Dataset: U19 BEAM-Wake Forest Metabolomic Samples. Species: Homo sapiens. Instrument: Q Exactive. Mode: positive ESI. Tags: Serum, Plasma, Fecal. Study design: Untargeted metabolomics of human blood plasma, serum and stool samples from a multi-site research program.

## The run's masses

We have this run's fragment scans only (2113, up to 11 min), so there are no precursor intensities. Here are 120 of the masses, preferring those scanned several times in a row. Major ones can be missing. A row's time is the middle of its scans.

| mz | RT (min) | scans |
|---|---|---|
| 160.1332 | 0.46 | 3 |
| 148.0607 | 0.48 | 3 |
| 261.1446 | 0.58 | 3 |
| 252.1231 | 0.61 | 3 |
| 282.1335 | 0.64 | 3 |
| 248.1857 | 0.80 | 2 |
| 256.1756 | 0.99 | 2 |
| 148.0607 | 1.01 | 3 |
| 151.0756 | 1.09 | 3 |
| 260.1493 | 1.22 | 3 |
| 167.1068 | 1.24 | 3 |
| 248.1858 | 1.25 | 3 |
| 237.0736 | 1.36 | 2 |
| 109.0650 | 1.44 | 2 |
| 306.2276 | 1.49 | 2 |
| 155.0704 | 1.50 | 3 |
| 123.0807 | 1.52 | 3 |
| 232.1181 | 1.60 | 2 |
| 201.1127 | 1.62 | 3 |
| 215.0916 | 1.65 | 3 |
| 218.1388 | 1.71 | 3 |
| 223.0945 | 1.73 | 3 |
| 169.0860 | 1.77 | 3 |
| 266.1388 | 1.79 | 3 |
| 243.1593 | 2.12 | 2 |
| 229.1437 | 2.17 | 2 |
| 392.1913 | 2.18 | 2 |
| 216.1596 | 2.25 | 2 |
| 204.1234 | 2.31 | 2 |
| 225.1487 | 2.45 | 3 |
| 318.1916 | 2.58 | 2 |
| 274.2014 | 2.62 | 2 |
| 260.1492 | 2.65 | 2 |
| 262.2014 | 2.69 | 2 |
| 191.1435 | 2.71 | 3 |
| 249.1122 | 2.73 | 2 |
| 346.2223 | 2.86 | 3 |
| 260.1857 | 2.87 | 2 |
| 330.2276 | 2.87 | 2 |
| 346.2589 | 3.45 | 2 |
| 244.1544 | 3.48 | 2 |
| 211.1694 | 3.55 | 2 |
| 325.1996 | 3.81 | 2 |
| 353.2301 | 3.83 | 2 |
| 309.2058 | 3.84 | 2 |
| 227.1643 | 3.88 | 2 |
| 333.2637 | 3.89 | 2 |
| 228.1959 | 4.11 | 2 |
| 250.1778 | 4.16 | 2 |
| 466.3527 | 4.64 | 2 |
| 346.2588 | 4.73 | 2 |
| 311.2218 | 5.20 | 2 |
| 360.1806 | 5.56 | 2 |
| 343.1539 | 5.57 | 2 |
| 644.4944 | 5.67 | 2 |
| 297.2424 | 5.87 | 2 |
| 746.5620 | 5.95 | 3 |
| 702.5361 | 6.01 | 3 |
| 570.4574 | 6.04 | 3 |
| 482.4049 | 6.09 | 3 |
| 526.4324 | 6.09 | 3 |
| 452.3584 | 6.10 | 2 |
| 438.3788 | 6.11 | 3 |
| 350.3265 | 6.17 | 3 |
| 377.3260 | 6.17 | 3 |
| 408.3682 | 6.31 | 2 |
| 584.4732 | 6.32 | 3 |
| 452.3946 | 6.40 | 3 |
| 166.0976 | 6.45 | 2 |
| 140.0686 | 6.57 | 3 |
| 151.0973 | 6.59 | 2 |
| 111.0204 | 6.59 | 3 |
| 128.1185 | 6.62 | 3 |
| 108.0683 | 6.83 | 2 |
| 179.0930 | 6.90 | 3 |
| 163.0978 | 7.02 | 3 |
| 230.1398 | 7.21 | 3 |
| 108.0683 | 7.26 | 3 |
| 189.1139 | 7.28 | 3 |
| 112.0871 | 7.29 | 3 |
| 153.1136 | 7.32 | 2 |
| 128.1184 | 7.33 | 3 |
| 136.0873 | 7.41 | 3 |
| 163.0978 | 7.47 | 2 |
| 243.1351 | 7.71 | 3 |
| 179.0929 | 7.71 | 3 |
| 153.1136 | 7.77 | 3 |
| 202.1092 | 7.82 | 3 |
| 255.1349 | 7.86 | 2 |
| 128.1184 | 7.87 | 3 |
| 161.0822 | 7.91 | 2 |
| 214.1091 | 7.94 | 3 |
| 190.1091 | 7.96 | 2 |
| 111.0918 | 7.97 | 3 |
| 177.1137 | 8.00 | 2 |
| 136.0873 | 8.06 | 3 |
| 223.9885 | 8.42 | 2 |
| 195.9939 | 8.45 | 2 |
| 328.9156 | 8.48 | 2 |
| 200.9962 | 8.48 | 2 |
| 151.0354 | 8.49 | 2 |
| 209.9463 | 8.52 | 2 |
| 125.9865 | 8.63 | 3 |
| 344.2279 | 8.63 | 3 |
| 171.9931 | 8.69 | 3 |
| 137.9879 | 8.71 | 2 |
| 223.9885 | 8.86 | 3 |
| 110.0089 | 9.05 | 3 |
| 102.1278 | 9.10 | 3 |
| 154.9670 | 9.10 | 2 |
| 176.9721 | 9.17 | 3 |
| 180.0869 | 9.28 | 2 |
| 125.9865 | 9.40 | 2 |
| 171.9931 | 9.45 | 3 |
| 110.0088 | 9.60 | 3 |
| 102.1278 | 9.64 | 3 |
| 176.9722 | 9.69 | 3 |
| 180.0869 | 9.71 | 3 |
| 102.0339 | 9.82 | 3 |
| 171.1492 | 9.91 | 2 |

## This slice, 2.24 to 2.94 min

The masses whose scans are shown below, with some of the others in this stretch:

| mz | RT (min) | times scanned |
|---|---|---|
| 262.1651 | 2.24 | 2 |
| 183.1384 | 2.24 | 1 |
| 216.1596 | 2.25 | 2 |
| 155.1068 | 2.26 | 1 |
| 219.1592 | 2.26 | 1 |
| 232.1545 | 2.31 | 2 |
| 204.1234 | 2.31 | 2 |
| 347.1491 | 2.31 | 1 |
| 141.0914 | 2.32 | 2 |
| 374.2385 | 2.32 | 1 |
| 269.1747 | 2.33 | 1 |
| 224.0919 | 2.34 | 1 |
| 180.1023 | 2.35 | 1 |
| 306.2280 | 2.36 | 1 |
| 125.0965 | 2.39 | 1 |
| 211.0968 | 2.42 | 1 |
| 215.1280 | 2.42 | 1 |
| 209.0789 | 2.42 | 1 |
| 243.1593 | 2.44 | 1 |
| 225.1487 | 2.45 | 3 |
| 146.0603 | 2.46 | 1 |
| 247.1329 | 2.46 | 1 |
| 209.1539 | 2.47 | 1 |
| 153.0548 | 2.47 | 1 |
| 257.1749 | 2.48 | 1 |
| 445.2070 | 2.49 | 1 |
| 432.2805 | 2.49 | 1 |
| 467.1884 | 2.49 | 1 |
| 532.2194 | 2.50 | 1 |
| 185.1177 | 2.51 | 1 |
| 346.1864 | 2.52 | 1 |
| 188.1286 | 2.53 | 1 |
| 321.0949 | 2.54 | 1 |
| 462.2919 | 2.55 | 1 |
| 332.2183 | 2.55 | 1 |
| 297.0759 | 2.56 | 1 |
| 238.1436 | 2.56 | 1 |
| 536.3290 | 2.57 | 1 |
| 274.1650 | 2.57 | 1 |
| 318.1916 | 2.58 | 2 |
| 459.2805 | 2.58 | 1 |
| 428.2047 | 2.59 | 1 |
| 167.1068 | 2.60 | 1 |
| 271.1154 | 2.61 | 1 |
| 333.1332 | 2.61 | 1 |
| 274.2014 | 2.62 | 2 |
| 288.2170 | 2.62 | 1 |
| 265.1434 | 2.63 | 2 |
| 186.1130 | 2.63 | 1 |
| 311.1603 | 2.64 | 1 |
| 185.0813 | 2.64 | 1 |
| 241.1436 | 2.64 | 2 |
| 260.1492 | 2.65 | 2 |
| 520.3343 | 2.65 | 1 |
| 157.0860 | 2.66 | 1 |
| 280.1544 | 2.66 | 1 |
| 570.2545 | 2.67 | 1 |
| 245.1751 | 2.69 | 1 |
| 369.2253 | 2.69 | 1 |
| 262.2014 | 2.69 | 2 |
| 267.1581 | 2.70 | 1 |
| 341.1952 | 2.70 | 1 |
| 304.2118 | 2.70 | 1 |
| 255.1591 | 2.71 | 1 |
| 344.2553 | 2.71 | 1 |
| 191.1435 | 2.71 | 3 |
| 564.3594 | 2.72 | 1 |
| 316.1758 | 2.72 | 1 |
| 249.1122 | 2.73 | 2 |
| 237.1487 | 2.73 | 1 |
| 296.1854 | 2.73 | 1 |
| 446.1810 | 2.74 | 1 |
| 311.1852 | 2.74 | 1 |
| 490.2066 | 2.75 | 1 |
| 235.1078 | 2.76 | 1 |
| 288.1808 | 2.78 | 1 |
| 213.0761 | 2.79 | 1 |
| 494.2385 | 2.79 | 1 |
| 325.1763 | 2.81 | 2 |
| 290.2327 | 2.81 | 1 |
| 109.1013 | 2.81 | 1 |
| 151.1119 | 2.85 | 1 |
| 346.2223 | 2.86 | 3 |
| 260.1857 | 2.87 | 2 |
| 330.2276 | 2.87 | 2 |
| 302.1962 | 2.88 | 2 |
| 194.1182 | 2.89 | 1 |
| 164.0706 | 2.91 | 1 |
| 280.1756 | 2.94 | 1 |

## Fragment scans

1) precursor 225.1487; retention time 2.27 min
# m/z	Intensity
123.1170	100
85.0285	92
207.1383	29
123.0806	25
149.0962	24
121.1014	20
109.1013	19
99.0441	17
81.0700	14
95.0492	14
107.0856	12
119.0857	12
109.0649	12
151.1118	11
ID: Ion formula C13H21O3+; adduct and structure open.
Assigned peaks: 207.1383 C13H19O2+ | 151.1118 C10H15O+ | 149.0962 C10H13O+ | 123.1170 C9H15+ | 123.0806 C8H11O+ | 121.1014 C9H13+ | 119.0857 C9H11+ | 109.1013 C8H13+ | 109.0649 C7H9O+ | 107.0856 C8H11+ | 99.0441 C5H7O2+ | 95.0492 C6H7O+ | 85.0285 C4H5O2+ | 81.0700 C6H9+

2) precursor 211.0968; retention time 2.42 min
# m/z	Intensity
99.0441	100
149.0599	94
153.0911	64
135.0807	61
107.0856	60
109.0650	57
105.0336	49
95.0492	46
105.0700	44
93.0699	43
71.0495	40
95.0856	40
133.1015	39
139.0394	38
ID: Formula only (level 4): ion C11H15O4+; adduct uncertain.
Assigned peaks: 153.0911 C9H13O2+ | 149.0599 C9H9O2+ | 139.0394 C7H7O3+ | 135.0807 C9H11O+ | 133.1015 C10H13+ | 109.0650 C7H9O+ | 107.0856 C8H11+ | 105.0700 C8H9+ | 105.0336 C7H5O+ | 99.0441 C5H7O2+ | 95.0856 C7H11+ | 95.0492 C6H7O+ | 93.0699 C7H9+ | 71.0495 C4H7O+

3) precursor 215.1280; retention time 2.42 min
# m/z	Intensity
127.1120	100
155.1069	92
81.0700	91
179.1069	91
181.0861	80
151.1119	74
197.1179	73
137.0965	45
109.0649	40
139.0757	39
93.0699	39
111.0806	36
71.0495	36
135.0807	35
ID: The ion is best explained as C11H19O4+.
Assigned peaks: 197.1179 C11H17O3+ | 181.0861 C10H13O3+ | 179.1069 C11H15O2+ | 155.1069 C9H15O2+ | 151.1119 C10H15O+ | 139.0757 C8H11O2+ | 137.0965 C9H13O+ | 135.0807 C9H11O+ | 127.1120 C8H15O+ | 111.0806 C7H11O+ | 109.0649 C7H9O+ | 93.0699 C7H9+ | 81.0700 C6H9+ | 71.0495 C4H7O+

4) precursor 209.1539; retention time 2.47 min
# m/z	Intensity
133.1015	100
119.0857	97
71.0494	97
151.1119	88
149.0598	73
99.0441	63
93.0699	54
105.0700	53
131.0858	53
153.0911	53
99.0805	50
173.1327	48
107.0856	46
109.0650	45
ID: Ion formula C13H21O2+; adduct and structure open.
Assigned peaks: 173.1327 C13H17+ | 153.0911 C9H13O2+ | 151.1119 C10H15O+ | 133.1015 C10H13+ | 131.0858 C10H11+ | 119.0857 C9H11+ | 109.0650 C7H9O+ | 107.0856 C8H11+ | 105.0700 C8H9+ | 99.0805 C6H11O+ | 99.0441 C5H7O2+ | 93.0699 C7H9+ | 71.0494 C4H7O+

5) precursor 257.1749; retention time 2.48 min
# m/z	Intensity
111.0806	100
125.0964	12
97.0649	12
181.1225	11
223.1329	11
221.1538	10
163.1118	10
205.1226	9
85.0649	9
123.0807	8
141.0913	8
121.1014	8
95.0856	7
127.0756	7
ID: Ion formula C14H25O4+; adduct and structure open.
Assigned peaks: 223.1329 C13H19O3+ | 221.1538 C14H21O2+ | 205.1226 C13H17O2+ | 181.1225 C11H17O2+ | 163.1118 C11H15O+ | 141.0913 C8H13O2+ | 127.0756 C7H11O2+ | 125.0964 C8H13O+ | 123.0807 C8H11O+ | 121.1014 C9H13+ | 111.0806 C7H11O+ | 97.0649 C6H9O+ | 95.0856 C7H11+ | 85.0649 C5H9O+

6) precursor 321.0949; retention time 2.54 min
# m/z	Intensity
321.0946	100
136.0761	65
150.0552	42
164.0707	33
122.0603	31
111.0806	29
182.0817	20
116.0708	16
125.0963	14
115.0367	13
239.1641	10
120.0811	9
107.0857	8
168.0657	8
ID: Fragments with one fitting formula: 168.0657 C8H10NO3+, 136.0761 C8H10NO+, 125.0963 C8H13O+, 122.0603 C7H8NO+, 120.0811 C8H10N+, 116.0708 C5H10NO2+, 111.0806 C7H11O+, 107.0857 C8H11+. Commonly read as 136.0761 (tyrosine immonium), though other structures fit. Formula: undetermined. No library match.

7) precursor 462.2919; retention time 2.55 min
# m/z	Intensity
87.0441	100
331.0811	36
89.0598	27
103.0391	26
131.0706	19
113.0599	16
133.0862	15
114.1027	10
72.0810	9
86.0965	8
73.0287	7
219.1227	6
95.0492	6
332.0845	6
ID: Ion C19H44NO11+, likely [M+NH4]+ of C19H40O11; structure open. A better scan would help confirm this.
Assigned peaks: 219.1227 C10H19O5+ | 133.0862 C6H13O3+ | 131.0706 C6H11O3+ | 113.0599 C6H9O2+ | 103.0391 C4H7O3+ | 95.0492 C6H7O+ | 89.0598 C4H9O2+ | 87.0441 C4H7O2+ | 73.0287 C3H5O2+

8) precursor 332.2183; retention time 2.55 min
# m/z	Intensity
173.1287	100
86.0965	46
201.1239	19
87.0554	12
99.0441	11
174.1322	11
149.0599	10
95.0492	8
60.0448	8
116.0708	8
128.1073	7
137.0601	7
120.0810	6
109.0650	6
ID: Ion formula probably C15H30N3O5+. Class: Carboxylic acids and derivatives.
Candidates for C15H29N3O5 [M+H]+, with the chance of each: Ser-Leu-Leu, CC(C)CC(NC(=O)C(CC(C)C)NC(=O)C(N)CO)C(=O)O (0.20) | Ser-Ile-Ile, CCC(C)C(NC(=O)C(NC(=O)C(N)CO)C(C)CC)C(=O)O (0.13) | Leu-Ser-Ile, CCC(C)C(NC(=O)C(CO)NC(=O)C(N)CC(C)C)C(=O)O (0.06) | Thr-Val-Ile, CCC(C)C(NC(=O)C(NC(=O)C(N)C(C)O)C(C)C)C(=O)O (0.06) | Ser-Ile-Leu, CCC(C)C(NC(=O)C(N)CO)C(=O)NC(CC(C)C)C(=O)O (0.04) | other (0.51)
Assigned peaks: 201.1239 C9H17N2O3+ | 173.1287 C8H17N2O2+ | 149.0599 C9H9O2+ | 137.0601 C8H9O2+ | 128.1073 C7H14NO+ | 120.0810 C8H10N+ | 116.0708 C5H10NO2+ | 109.0650 C7H9O+ | 99.0441 C5H7O2+ | 95.0492 C6H7O+ | 87.0554 C3H7N2O+ | 86.0965 C5H12N+ | 60.0448 C2H6NO+

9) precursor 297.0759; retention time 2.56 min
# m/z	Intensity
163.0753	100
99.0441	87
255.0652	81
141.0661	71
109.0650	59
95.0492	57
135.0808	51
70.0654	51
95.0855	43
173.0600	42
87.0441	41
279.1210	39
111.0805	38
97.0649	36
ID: Losses from the precursor: C2H2O to 255.0652. Fragments with one fitting formula: 141.0661 C6H9N2O2+, 111.0805 C7H11O+, 109.0650 C7H9O+, 99.0441 C5H7O2+, 97.0649 C6H9O+, 95.0855 C7H11+, 95.0492 C6H7O+, 87.0441 C4H7O2+, 70.0654 C4H8N+. Commonly read as 70.0654 (proline immonium), though other structures fit. Formula: undetermined. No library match.

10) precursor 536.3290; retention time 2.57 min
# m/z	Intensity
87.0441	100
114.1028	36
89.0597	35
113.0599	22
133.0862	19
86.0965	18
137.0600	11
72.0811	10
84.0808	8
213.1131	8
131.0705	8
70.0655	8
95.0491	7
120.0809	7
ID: Ion C22H50NO13+, likely [M+NH4]+ of C22H46O13; structure open.
Assigned peaks: 213.1131 C11H17O4+ | 137.0600 C8H9O2+ | 133.0862 C6H13O3+ | 131.0705 C6H11O3+ | 113.0599 C6H9O2+ | 95.0491 C6H7O+ | 89.0597 C4H9O2+ | 87.0441 C4H7O2+

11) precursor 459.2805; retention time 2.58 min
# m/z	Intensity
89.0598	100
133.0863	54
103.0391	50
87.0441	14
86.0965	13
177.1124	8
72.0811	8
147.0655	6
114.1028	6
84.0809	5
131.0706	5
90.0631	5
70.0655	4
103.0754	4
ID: Fragments with one fitting formula: 147.0655 C6H11O4+, 133.0863 C6H13O3+, 114.1028 C5H12N3+, 103.0391 C4H7O3+, 89.0598 C4H9O2+, 87.0441 C4H7O2+, 86.0965 C5H12N+, 84.0809 C5H10N+, 72.0811 C4H10N+. Commonly read as 133.0863 (polyethylene glycol unit), 89.0598 (polyethylene glycol unit), though other structures fit. Formula: undetermined. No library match.

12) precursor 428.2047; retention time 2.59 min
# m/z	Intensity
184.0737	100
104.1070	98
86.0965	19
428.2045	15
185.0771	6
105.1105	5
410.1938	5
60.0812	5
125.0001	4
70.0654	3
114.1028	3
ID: Probably LPC 9:1;O2, C17H34NO9P, as [M+H]+.
Assigned peaks: 428.2045 C17H35NO9P+ precursor | 410.1938 C17H33NO8P+ | 184.0737 C5H15NO4P+ | 125.0001 C2H6O4P+ | 104.1070 C5H14NO+ | 86.0965 C5H12N+ | 60.0812 C3H10N+

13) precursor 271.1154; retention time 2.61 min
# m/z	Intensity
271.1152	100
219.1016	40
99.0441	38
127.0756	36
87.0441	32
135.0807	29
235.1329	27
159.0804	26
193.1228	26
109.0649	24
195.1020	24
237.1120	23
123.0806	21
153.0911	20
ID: Ion formula probably C11H20NaO6+. A better scan would help confirm this.
Assigned peaks: 271.1152 C11H20NaO6+ precursor | 195.1020 C11H15O3+ | 153.0911 C9H13O2+ | 135.0807 C9H11O+ | 127.0756 C7H11O2+ | 123.0806 C8H11O+ | 109.0649 C7H9O+ | 99.0441 C5H7O2+ | 87.0441 C4H7O2+

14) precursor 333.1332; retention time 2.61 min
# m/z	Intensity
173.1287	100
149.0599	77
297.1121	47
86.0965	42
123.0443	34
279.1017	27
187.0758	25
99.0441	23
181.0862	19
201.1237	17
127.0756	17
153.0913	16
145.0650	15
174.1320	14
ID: Losses from the precursor: 2 H2O to 297.1121, 3 H2O to 279.1017, C6H10O4 to 187.0758. Fragments with one fitting formula: 173.1287 C8H17N2O2+, 153.0913 C9H13O2+, 127.0756 C7H11O2+, 123.0443 C7H7O2+, 99.0441 C5H7O2+, 86.0965 C5H12N+. Commonly read as 86.0965 (leucine or isoleucine immonium), though other structures fit. Formula: undetermined. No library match.

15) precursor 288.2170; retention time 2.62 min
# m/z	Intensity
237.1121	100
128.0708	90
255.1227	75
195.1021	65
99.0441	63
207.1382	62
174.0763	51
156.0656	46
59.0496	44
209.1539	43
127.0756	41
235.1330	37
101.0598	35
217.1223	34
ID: Ion formula probably C15H30NO4+. A better scan would help confirm this.
Assigned peaks: 209.1539 C13H21O2+ | 207.1382 C13H19O2+ | 174.0763 C7H12NO4+ | 156.0656 C7H10NO3+ | 127.0756 C7H11O2+ | 101.0598 C5H9O2+ | 99.0441 C5H7O2+ | 59.0496 C3H7O+

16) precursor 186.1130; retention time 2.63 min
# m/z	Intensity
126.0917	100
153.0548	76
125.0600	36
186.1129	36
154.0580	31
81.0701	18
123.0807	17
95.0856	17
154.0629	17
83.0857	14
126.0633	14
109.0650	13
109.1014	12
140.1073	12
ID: Ion formula probably C9H16NO3+.
Assigned peaks: 186.1129 C9H16NO3+ precursor | 154.0629 C8H10O3+• | 140.1073 C8H14NO+ | 126.0917 C7H12NO+ | 125.0600 C7H9O2+ | 123.0807 C8H11O+ | 109.1014 C8H13+ | 109.0650 C7H9O+ | 95.0856 C7H11+ | 83.0857 C6H11+ | 81.0701 C6H9+

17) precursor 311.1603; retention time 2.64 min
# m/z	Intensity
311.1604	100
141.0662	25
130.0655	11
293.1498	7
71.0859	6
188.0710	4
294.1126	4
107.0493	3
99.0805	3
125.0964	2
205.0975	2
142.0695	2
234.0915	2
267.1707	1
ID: Ion formula probably C15H23N2O5+. This spectrum alone may not be enough to confirm it.
Assigned peaks: 311.1604 C15H23N2O5+ precursor | 293.1498 C15H21N2O4+ | 267.1707 C14H23N2O3+ | 205.0975 C11H13N2O2+ | 141.0662 C6H9N2O2+ | 130.0655 C9H8N+ | 125.0964 C8H13O+ | 107.0493 C7H7O+ | 99.0805 C6H11O+ | 71.0859 C5H11+

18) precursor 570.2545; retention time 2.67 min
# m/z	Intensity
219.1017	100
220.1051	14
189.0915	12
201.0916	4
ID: Tentatively 5'-Methoxyisolariciresinol 3alpha-O-beta-glucopyranoside, COc1cc2c(cc1O)C(c1cc(OC)c(O)c(OC)c1)C(COC1OC(CO)C(O)C(O)C1O)C(CO)C2 or a related isomer (C27H36O12, [M+NH4]+). Class: Lignan glycosides.
Candidates for C27H36O12 [M+NH4]+, with the chance of each: 5'-Methoxyisolariciresinol 3alpha-O-beta-glucopyranoside, COc1cc2c(cc1O)C(c1cc(OC)c(O)c(OC)c1)C(COC1OC(CO)C(O)C(O)C1O)C(CO)C2 (0.18) | Lyoniside, COc1cc(C2c3c(cc(OC)c(O)c3OC)CC(CO)C2COC2OCC(O)C(O)C2O)cc(OC)c1O (0.13) | other (0.69)
Assigned peaks: 219.1017 C13H15O3+ | 189.0915 C12H13O2+

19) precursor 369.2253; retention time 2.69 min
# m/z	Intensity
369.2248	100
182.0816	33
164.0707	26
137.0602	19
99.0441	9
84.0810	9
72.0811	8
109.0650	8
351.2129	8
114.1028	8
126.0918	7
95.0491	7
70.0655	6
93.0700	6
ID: Fragments with one fitting formula: 137.0602 C8H9O2+, 126.0918 C7H12NO+, 114.1028 C5H12N3+, 109.0650 C7H9O+, 99.0441 C5H7O2+, 95.0491 C6H7O+, 93.0700 C7H9+, 84.0810 C5H10N+, 72.0811 C4H10N+, 70.0655 C4H8N+. Commonly read as 84.0810 (lysine or pipecolate immonium), 70.0655 (proline immonium), though other structures fit. Tentative formulas, best first: C16H29N6O4+ 0.43. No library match.

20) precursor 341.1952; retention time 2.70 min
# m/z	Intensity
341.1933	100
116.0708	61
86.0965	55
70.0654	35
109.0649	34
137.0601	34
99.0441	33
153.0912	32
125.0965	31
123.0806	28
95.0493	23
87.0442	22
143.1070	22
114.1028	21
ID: Fragments with one fitting formula: 143.1070 C8H15O2+, 137.0601 C8H9O2+, 125.0965 C8H13O+, 123.0806 C8H11O+, 116.0708 C5H10NO2+, 114.1028 C5H12N3+, 109.0649 C7H9O+, 99.0441 C5H7O2+, 95.0493 C6H7O+, 87.0442 C4H7O2+, 86.0965 C5H12N+, 70.0654 C4H8N+. Commonly read as 86.0965 (leucine or isoleucine immonium), 70.0654 (proline immonium), though other structures fit. Formula: undetermined. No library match.

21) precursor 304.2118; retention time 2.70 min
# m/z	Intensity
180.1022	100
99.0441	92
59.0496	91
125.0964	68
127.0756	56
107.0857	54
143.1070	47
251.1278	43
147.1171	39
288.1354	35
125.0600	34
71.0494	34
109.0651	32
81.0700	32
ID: Ion formula C15H30NO5+; adduct and structure open. Class: Fatty Acyls. A better scan would help confirm this.
Assigned peaks: 147.1171 C11H15+ | 143.1070 C8H15O2+ | 127.0756 C7H11O2+ | 125.0964 C8H13O+ | 125.0600 C7H9O2+ | 109.0651 C7H9O+ | 107.0857 C8H11+ | 99.0441 C5H7O2+ | 81.0700 C6H9+ | 71.0494 C4H7O+ | 59.0496 C3H7O+

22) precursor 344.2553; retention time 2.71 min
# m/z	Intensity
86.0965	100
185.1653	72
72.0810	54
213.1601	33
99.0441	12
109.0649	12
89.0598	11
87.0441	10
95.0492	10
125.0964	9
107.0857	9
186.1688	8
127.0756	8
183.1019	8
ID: Ion C17H34N3O4+, likely [M+H]+ of C17H33N3O4; structure open. Class: Polypeptides. A better scan would help confirm this.
Assigned peaks: 213.1601 C11H21N2O2+ | 185.1653 C10H21N2O+ | 183.1019 C10H15O3+ | 127.0756 C7H11O2+ | 125.0964 C8H13O+ | 109.0649 C7H9O+ | 107.0857 C8H11+ | 99.0441 C5H7O2+ | 95.0492 C6H7O+ | 87.0441 C4H7O2+ | 86.0965 C5H12N+ | 72.0810 C4H10N+

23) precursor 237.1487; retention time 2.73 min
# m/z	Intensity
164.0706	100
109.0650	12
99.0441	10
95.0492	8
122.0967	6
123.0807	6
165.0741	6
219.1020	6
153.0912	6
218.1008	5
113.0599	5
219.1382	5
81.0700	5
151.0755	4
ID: Ion C14H21O3+, likely [M+H]+ of C14H20O3; structure open. Much of the strong signal is not assigned to this ion.

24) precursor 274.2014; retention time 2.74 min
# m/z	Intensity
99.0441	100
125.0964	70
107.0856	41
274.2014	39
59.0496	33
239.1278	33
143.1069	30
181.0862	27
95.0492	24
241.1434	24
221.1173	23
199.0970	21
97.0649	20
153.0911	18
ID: Ion C14H28NO4+, likely [M+NH4]+ of C14H24O4; structure open.
Assigned peaks: 274.2014 C14H28NO4+ precursor | 143.1069 C8H15O2+ | 125.0964 C8H13O+ | 107.0856 C8H11+ | 99.0441 C5H7O2+ | 97.0649 C6H9O+ | 95.0492 C6H7O+ | 59.0496 C3H7O+

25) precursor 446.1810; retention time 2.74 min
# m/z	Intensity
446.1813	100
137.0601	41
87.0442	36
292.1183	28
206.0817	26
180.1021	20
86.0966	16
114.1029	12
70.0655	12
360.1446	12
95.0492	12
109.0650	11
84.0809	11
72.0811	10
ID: Ion formula probably C23H28NO8+.
Assigned peaks: 446.1813 C23H28NO8+ precursor | 360.1446 C19H22NO6+ | 292.1183 C15H18NO5+ | 206.0817 C11H12NO3+ | 180.1021 C10H14NO2+ | 137.0601 C8H9O2+ | 109.0650 C7H9O+ | 95.0492 C6H7O+ | 87.0442 C4H7O2+ | 86.0966 C5H12N+ | 84.0809 C5H10N+ | 72.0811 C4H10N+ | 70.0655 C4H8N+

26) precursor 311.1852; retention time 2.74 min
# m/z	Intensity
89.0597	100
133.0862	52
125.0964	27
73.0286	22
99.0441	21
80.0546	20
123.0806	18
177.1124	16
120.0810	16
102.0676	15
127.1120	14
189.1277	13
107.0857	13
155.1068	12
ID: Tentative formulas, best first: C17H27O5+ 0.72. Assuming C17H27O5+: assigned product ions: 189.1277 C13H17O+, 155.1068 C9H15O2+, 127.1120 C8H15O+, 125.0964 C8H13O+, 123.0806 C8H11O+, 107.0857 C8H11+, 99.0441 C5H7O2+, 73.0286 C3H5O2+. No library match.

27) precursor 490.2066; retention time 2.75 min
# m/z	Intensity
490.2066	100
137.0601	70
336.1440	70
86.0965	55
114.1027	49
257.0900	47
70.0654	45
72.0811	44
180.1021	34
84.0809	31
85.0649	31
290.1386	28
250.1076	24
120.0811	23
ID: Tentative formulas, best first: C25H32NO9+ 0.73. Assuming C25H32NO9+: peaks explained: 336.1440 C17H22NO6+, 290.1386 C16H20NO4+, 250.1076 C13H16NO4+, 180.1021 C10H14NO2+, 137.0601 C8H9O2+, 85.0649 C5H9O+. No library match.

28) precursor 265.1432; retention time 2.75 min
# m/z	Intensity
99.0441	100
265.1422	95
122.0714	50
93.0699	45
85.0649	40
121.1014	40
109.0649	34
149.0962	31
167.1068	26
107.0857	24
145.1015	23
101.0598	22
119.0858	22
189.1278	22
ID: Losses from the precursor: C6H10O4 to 119.0858. Fragments with one fitting formula: 149.0962 C10H13O+, 145.1015 C11H13+, 122.0714 C6H8N3+, 121.1014 C9H13+, 119.0858 C9H11+, 109.0649 C7H9O+, 107.0857 C8H11+, 101.0598 C5H9O2+, 99.0441 C5H7O2+, 93.0699 C7H9+, 85.0649 C5H9O+. Formula: undetermined. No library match.

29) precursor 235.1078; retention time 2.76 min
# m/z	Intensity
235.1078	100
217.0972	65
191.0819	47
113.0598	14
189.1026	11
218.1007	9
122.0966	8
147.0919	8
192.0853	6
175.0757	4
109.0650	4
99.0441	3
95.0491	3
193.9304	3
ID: [M+H]+ of C12H14N2O3; best candidate, uncertain: 4-(2-hydroxyethyl)-6,7-dimethyl-1H-quinoxaline-2,3-dione, Cc1cc2[nH]c(=O)c(=O)n(CCO)c2cc1C.
Candidates for C12H14N2O3 [M+H]+, with the chance of each: 4-(2-hydroxyethyl)-6,7-dimethyl-1H-quinoxaline-2,3-dione, Cc1cc2[nH]c(=O)c(=O)n(CCO)c2cc1C (0.53) | other (0.47)
Assigned peaks: 235.1078 C12H15N2O3+ precursor | 217.0972 C12H13N2O2+ | 191.0819 C10H11N2O2+ | 189.1026 C11H13N2O+ | 175.0757 C11H11O2+ | 147.0919 C9H11N2+ | 122.0966 C8H12N+ | 113.0598 C6H9O2+ | 109.0650 C7H9O+ | 99.0441 C5H7O2+ | 95.0491 C6H7O+

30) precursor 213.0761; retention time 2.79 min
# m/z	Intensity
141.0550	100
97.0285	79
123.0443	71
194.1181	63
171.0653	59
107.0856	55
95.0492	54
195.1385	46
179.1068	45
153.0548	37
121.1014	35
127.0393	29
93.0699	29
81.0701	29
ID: Ion C10H13O5+, likely [M+H]+ of C10H12O5; structure open.
Candidates for C10H12O5 [M+H]+, with the chance of each: Asperlin, CC(=O)OC1C=CC(=O)OC1C1OC1C (0.40) | [5-(1,3-dioxolan-2-yl)furan-2-yl]methyl acetate, CC(=O)OCc1ccc(C2OCCO2)o1 (0.06) | other (0.54)
Assigned peaks: 171.0653 C8H11O4+ | 153.0548 C8H9O3+ | 141.0550 C7H9O3+ | 127.0393 C6H7O3+ | 123.0443 C7H7O2+ | 107.0856 C8H11+ | 97.0285 C5H5O2+ | 95.0492 C6H7O+ | 93.0699 C7H9+ | 81.0701 C6H9+

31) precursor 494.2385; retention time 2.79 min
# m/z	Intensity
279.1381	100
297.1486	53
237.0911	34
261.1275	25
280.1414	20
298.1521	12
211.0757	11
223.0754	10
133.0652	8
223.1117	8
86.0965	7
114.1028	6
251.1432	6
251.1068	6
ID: Ion C25H36NO9+, likely [M+NH4]+ of C25H32O9; structure open.

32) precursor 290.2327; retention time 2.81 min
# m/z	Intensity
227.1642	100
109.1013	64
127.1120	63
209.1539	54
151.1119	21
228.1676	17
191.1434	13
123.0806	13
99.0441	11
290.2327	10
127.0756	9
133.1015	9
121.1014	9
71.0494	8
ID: Ion C15H32NO4+, likely [M+NH4]+ of C15H28O4; structure open.
Assigned peaks: 290.2327 C15H32NO4+ precursor | 227.1642 C13H23O3+ | 209.1539 C13H21O2+ | 191.1434 C13H19O+ | 151.1119 C10H15O+ | 133.1015 C10H13+ | 127.1120 C8H15O+ | 127.0756 C7H11O2+ | 123.0806 C8H11O+ | 121.1014 C9H13+ | 109.1013 C8H13+ | 99.0441 C5H7O2+ | 71.0494 C4H7O+

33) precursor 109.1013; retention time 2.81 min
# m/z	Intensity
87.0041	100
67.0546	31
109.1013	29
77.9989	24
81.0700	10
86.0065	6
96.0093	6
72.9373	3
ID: Ion formula C8H13+; adduct and structure open. A better scan would help confirm this. Much of the strong signal is not assigned to this ion.

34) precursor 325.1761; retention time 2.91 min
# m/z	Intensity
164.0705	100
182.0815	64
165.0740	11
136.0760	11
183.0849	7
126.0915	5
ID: Ion formula probably C16H25N2O5+. This ion alone may not settle the call.
Assigned peaks: 182.0815 C9H12NO3+ | 164.0705 C9H10NO2+ | 136.0760 C8H10NO+ | 126.0915 C7H12NO+

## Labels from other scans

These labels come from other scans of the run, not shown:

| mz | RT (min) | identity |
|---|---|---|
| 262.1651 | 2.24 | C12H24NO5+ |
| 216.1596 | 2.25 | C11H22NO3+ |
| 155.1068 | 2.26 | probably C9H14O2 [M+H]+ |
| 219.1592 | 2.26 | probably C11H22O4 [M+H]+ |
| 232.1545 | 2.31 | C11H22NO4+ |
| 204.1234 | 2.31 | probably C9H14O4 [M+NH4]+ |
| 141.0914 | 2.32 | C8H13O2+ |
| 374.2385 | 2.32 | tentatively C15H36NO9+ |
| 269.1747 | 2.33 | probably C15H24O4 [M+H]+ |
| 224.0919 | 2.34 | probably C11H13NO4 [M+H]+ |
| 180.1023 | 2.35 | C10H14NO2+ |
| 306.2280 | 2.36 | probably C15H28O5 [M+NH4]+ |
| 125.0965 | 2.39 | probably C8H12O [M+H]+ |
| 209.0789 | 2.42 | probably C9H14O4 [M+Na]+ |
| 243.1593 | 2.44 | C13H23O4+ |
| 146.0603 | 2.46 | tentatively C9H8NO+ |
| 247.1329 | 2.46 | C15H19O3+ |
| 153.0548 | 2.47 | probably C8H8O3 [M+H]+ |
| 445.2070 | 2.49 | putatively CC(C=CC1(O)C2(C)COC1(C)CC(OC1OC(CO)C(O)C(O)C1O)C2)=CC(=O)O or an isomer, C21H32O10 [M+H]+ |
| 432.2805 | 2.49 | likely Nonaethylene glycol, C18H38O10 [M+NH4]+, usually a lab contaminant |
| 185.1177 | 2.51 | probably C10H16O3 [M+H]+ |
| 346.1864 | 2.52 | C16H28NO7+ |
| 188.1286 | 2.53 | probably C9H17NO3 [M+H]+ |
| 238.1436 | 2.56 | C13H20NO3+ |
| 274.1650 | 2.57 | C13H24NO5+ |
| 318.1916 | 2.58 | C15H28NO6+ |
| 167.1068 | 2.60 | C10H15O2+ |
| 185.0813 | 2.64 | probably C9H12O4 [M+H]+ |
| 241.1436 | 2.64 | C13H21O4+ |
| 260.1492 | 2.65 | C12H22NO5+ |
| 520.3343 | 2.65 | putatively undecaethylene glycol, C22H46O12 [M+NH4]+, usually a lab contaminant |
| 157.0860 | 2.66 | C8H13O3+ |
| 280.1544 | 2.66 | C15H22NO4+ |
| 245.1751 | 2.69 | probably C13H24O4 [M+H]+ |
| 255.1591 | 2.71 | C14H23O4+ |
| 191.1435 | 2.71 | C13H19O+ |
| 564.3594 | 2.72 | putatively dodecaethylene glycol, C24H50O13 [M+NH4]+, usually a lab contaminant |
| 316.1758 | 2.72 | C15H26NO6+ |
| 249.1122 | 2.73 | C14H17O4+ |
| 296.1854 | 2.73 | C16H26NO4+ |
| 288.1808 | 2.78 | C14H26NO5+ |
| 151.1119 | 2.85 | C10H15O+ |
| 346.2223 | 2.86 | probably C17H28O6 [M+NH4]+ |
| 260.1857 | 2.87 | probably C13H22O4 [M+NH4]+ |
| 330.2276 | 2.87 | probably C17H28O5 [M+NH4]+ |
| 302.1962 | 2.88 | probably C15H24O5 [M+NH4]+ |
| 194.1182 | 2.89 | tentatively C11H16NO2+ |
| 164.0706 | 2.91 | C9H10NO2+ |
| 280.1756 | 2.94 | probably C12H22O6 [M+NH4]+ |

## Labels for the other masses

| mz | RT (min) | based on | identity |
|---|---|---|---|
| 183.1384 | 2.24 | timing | probably [M+H-2H2O]+ of the molecule that gives 219.1592 (C11H22O4) |
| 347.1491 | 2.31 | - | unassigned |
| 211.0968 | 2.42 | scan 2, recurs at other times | C11H15O4+ (perhaps background, or a peak's tail) |
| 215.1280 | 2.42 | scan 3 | C11H19O4+ |
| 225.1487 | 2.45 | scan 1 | C13H21O3+ |
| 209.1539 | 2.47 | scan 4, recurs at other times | C13H21O2+ (perhaps background, or a peak's tail) |
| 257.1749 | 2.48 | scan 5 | C14H25O4+ |
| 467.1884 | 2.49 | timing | probably [M+Na]+ of the molecule that gives 445.2070 (C21H32O10) |
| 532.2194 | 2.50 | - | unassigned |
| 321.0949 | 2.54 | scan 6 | unassigned |
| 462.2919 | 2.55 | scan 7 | probably C19H40O11 [M+NH4]+ |
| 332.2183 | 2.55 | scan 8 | tentatively C15H30N3O5+ |
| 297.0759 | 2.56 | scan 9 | unassigned |
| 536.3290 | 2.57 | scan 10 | probably C22H46O13 [M+NH4]+ |
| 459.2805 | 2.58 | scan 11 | unassigned |
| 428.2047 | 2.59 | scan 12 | likely LPC 9:1;O2, C17H34NO9P [M+H]+ |
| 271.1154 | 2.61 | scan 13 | tentatively C11H20NaO6+ |
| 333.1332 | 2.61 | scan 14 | unassigned |
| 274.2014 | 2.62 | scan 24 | probably C14H24O4 [M+NH4]+ |
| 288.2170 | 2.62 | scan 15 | tentatively C15H30NO4+ |
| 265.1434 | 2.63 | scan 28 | unassigned |
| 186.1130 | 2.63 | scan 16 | tentatively C9H16NO3+ |
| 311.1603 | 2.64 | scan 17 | tentatively C15H23N2O5+ |
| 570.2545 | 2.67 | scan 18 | tentatively 5'-Methoxyisolariciresinol 3alpha-O-beta-glucopyranoside or an isomer, C27H36O12 [M+NH4]+ |
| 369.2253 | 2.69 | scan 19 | unassigned |
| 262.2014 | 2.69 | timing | probably [M+NH4]+ of the molecule that gives 245.1751 (C13H24O4) |
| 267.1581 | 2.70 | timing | probably [M+Na]+ of the molecule that gives 245.1751 (C13H24O4) |
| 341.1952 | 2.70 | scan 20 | unassigned |
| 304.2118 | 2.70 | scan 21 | probably C15H30NO5+ |
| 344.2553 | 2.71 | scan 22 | probably C17H33N3O4 [M+H]+ |
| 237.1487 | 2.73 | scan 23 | probably C14H20O3 [M+H]+ (the spectrum may be mixed) |
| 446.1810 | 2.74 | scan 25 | tentatively C23H28NO8+ |
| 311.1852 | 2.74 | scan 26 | unassigned |
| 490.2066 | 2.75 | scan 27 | unassigned |
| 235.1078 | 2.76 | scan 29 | tentatively 4-(2-hydroxyethyl)-6,7-dimethyl-1H-quinoxaline-2,3-dione, C12H14N2O3 [M+H]+ |
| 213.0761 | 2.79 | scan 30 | probably C10H12O5 [M+H]+ |
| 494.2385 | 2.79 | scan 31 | probably C25H32O9 [M+NH4]+ |
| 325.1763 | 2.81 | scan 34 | tentatively C16H25N2O5+ |
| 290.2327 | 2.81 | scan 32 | probably C15H28O4 [M+NH4]+ |
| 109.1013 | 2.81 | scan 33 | probably C8H13+ (the spectrum may be mixed) |

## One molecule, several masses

- At 2.26 min, 2 masses probably come from one molecule, C11H22O4: 219.1592 [M+H]+ and 183.1384 [M+H-2H2O]+.
- At 2.49 min, 2 masses probably come from one molecule, putatively CC(C=CC1(O)C2(C)COC1(C)CC(OC1OC(CO)C(O)C(O)C1O)C2)=CC(=O)O or an isomer (C21H32O10): 445.2070 [M+H]+ and 467.1884 [M+Na]+.
- At 2.69 min, 3 masses probably come from one molecule, C13H24O4: 245.1751 [M+H]+, 267.1581 [M+Na]+ and 262.2014 [M+NH4]+.